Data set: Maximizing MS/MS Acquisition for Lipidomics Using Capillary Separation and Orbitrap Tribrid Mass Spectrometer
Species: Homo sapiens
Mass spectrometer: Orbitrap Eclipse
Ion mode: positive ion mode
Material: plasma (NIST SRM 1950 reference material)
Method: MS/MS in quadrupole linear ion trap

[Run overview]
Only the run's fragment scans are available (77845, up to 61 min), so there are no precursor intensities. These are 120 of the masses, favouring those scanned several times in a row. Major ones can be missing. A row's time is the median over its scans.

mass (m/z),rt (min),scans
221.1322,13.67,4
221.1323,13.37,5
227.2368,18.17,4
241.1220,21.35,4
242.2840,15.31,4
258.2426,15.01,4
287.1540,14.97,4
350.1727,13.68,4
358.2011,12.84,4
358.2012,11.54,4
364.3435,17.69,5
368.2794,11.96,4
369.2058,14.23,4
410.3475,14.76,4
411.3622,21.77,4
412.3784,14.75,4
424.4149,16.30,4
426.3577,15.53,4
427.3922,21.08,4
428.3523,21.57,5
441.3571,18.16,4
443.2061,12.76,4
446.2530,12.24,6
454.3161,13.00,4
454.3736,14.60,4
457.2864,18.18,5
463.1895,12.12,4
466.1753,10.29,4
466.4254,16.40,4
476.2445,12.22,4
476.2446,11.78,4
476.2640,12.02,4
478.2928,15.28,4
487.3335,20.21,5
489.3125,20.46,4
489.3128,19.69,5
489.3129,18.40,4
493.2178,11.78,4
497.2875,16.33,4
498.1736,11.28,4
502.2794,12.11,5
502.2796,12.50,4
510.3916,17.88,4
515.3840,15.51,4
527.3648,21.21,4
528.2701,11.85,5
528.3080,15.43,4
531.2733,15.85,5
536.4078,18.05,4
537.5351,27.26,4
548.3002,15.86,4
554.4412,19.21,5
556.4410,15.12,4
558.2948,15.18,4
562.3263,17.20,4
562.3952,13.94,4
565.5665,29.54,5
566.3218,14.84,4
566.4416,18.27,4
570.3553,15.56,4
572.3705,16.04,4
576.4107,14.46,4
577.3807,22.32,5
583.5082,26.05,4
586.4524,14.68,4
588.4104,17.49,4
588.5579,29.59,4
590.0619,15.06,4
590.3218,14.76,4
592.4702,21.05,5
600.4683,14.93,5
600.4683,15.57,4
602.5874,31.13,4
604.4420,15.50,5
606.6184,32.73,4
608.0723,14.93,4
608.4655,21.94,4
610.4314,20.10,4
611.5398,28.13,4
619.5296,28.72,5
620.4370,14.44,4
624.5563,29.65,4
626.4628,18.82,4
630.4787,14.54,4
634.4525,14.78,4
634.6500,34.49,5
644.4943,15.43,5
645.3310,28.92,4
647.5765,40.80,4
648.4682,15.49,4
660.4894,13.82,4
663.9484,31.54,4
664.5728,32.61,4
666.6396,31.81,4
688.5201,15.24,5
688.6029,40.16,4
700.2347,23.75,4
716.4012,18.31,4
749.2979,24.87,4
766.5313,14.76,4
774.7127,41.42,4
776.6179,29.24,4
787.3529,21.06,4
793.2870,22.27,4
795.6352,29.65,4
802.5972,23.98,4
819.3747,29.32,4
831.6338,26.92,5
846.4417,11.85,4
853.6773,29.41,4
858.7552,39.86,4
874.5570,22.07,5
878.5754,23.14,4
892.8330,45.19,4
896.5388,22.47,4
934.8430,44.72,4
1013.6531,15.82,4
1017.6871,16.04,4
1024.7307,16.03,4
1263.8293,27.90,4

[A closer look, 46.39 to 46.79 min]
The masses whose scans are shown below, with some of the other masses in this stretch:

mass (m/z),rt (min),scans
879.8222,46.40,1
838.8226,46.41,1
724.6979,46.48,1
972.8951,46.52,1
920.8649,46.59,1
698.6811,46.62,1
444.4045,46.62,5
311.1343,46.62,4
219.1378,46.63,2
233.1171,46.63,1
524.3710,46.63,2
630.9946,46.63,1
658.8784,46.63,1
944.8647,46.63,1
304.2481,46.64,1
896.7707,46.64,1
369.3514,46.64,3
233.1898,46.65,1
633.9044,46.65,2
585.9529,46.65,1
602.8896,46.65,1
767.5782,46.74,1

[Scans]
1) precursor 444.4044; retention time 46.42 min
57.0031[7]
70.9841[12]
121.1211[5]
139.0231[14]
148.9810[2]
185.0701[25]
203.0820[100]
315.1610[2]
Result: The ion is C26H54NO4+. A better scan would help confirm this. Some main peaks are unassigned, so the spectrum may be mixed.

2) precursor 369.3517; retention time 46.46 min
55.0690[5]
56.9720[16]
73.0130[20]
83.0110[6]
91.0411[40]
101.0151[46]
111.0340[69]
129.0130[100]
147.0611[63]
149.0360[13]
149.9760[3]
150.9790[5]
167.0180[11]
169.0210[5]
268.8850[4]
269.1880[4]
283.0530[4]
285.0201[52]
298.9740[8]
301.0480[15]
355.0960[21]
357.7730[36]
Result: Best ion formula, uncertain: C27H45+. Possibly formed in the source. Some main peaks are unassigned, so the spectrum may be mixed.

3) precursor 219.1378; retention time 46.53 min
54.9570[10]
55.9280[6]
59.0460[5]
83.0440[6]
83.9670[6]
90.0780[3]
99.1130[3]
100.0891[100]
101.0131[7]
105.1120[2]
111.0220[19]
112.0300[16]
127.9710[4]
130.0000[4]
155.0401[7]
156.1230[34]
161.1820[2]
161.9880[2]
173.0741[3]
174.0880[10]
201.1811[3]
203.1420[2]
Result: Best ion formula, uncertain: C14H19O2+.

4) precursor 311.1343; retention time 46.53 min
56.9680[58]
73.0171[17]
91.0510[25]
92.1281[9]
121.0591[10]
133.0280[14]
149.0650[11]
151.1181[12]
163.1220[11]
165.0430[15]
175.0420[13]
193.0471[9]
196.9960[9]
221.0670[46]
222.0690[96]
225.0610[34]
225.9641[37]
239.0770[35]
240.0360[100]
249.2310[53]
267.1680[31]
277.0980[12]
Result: Reads as siloxane background ion. A better scan would help confirm this. Estimated probability 0.93.

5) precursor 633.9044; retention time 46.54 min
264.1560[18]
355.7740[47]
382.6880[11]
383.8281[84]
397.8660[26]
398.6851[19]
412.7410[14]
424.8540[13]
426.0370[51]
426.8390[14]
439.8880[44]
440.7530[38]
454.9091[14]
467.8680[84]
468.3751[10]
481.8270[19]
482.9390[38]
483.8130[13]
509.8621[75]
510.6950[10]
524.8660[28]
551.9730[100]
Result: Reads as inorganic or metal-containing ion. Estimated probability 0.65.

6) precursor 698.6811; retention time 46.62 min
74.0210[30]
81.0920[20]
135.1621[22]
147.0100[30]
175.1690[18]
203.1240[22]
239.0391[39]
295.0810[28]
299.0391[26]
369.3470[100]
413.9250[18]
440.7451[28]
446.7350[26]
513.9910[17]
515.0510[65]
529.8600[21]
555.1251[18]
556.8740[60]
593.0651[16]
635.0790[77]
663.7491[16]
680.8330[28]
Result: Best ion formula, uncertain: C47H88NO2+. Some main peaks are unassigned, so the spectrum may be mixed.

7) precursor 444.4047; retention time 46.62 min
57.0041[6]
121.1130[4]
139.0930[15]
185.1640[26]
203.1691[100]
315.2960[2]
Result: The ion is C26H54NO4+. A better scan would help confirm this. Some main peaks are unassigned, so the spectrum may be mixed.

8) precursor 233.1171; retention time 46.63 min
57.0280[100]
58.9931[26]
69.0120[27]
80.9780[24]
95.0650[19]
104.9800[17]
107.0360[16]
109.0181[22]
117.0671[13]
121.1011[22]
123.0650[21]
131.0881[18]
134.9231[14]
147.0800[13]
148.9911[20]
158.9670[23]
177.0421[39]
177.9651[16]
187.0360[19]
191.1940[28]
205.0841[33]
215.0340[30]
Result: Mass differences fit C2H4 to 205.0841.

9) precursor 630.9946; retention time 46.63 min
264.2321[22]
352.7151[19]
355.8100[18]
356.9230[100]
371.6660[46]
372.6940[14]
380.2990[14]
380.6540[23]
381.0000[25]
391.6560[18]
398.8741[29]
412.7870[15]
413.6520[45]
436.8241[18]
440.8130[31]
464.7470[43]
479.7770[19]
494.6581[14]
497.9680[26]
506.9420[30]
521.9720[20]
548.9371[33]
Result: Reads as inorganic or metal-containing ion. Estimated probability 0.65.

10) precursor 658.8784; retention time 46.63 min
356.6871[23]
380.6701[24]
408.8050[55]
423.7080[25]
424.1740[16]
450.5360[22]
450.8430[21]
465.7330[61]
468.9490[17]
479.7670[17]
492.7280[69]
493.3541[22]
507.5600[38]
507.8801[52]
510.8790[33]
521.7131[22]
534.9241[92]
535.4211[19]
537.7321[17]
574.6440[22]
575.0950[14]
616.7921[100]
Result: Reads as inorganic or metal-containing ion. Estimated probability 0.65.

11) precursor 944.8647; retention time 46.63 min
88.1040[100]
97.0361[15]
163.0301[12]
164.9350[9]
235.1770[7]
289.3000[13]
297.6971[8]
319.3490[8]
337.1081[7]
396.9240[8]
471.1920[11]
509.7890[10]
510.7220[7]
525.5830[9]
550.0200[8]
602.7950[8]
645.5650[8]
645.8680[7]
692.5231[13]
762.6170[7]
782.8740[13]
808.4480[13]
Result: Best ion formula, uncertain: C60H114NO6+. Some main peaks are unassigned, so the spectrum may be mixed.

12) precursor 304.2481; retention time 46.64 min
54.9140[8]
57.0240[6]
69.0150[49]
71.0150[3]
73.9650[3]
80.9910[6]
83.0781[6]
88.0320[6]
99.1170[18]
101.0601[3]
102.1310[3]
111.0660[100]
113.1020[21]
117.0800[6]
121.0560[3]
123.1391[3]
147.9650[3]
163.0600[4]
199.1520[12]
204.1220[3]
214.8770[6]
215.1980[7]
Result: Best ion formula, uncertain: C16H34NO4+.

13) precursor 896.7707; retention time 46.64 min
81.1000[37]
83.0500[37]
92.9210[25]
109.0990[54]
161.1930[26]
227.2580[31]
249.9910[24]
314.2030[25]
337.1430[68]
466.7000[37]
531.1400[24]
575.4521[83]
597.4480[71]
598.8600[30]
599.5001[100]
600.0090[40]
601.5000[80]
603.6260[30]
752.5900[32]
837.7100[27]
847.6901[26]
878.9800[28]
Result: The ion is C57H102NO6+. Some main peaks are unassigned, so the spectrum may be mixed.

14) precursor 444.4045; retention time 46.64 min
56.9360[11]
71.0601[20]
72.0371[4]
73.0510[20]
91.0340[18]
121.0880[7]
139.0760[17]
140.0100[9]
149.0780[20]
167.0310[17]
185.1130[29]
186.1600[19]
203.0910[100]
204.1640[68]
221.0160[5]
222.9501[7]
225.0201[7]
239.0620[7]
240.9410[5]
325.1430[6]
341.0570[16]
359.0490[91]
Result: Best ion formula, uncertain: C26H54NO4+. Some main peaks are unassigned, so the spectrum may be mixed.

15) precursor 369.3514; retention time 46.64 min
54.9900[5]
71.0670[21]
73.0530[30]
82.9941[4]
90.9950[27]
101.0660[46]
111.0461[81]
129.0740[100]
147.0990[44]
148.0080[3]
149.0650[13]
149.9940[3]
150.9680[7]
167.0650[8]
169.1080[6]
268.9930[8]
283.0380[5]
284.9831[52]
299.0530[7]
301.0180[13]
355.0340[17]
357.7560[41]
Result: Best ion formula, uncertain: C27H45+. Possibly formed in the source. Some main peaks are unassigned, so the spectrum may be mixed.

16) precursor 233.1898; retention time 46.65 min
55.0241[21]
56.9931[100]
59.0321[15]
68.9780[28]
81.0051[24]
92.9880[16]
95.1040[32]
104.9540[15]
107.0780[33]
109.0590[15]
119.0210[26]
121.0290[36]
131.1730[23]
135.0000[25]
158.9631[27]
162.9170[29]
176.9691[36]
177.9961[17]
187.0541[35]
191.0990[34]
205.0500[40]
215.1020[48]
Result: Not annotated.

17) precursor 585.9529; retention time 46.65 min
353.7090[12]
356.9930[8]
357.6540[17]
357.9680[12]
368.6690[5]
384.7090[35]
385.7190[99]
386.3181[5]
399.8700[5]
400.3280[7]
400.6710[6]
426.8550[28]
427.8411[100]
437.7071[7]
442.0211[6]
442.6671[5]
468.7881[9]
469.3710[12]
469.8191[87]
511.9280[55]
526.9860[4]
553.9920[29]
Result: Reads as inorganic or metal-containing ion. Estimated probability 0.65.

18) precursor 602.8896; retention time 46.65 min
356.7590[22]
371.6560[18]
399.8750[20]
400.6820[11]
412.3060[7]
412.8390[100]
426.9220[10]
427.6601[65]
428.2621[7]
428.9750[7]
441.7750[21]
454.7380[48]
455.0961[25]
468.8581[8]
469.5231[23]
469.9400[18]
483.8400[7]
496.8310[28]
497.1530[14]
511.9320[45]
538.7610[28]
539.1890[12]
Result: Reads as inorganic or metal-containing ion. Estimated probability 0.65.

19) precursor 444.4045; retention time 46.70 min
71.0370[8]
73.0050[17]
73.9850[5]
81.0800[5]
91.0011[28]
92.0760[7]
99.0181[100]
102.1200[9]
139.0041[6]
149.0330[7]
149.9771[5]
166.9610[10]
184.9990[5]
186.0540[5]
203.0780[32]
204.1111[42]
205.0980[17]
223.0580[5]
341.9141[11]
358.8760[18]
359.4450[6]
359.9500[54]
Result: Best ion formula, uncertain: C26H54NO4+. Some main peaks are unassigned, so the spectrum may be mixed.

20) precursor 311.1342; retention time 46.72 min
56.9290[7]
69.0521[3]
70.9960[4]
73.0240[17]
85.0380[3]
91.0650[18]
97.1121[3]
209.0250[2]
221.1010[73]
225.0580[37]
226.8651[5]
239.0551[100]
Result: Reads as siloxane background ion. A better scan would help confirm this. Estimated probability 0.93.

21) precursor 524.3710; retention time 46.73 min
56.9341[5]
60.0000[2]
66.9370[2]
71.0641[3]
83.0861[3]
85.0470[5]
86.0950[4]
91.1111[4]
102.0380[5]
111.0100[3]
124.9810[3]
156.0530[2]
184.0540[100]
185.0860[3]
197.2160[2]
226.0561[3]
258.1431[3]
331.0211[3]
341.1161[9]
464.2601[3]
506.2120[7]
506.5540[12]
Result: The ion is C26H55NO7P+. A better scan would help confirm this. Some main peaks are unassigned, so the spectrum may be mixed.

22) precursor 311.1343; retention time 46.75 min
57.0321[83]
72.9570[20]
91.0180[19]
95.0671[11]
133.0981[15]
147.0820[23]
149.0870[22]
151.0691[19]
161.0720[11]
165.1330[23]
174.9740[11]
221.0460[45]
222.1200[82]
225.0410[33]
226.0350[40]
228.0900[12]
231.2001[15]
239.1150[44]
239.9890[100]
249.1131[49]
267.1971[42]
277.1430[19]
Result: Reads as siloxane background ion. A better scan would help confirm this. Estimated probability 0.93.

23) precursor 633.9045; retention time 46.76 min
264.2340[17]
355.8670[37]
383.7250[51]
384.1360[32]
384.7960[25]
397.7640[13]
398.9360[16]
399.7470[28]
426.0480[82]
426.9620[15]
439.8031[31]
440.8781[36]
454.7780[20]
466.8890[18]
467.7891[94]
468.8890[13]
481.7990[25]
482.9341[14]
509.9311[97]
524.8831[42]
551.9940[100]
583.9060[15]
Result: Reads as inorganic or metal-containing ion. Estimated probability 0.65.

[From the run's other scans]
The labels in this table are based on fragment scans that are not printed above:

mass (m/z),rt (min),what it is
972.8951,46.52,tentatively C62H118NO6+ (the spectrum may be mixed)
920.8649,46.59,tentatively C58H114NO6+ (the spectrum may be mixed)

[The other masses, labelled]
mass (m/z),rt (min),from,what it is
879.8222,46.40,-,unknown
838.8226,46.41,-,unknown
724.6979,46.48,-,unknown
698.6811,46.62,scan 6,tentatively C47H88NO2+ (the spectrum may be mixed)
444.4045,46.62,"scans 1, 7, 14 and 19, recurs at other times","probably C26H54NO4+ (the spectrum may be mixed) (perhaps background, or a peak's tail)"
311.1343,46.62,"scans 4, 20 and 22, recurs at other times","probably a siloxane background ion (perhaps background, or a peak's tail)"
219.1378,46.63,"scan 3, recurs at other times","tentatively C14H19O2+ (perhaps background, or a peak's tail)"
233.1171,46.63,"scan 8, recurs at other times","unknown (perhaps background, or a peak's tail)"
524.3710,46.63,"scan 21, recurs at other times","probably C26H55NO7P+ (the spectrum may be mixed) (perhaps background, or a peak's tail)"
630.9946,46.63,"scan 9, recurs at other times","probably an inorganic or metal-containing ion (perhaps background, or a peak's tail)"
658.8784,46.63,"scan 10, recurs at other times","probably an inorganic or metal-containing ion (perhaps background, or a peak's tail)"
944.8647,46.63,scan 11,tentatively C60H114NO6+ (the spectrum may be mixed)
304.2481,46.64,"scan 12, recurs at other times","tentatively C16H34NO4+ (perhaps background, or a peak's tail)"
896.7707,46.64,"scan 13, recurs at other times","probably C57H102NO6+ (the spectrum may be mixed) (perhaps background, or a peak's tail)"
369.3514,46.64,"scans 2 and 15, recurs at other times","tentatively C27H45+ (the spectrum may be mixed) (perhaps background, or a peak's tail)"
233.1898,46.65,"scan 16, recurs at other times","unknown (perhaps background, or a peak's tail)"
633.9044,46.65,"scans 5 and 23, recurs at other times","probably an inorganic or metal-containing ion (perhaps background, or a peak's tail)"
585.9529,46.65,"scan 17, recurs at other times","probably an inorganic or metal-containing ion (perhaps background, or a peak's tail)"
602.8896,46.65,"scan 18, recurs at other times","probably an inorganic or metal-containing ion (perhaps background, or a peak's tail)"
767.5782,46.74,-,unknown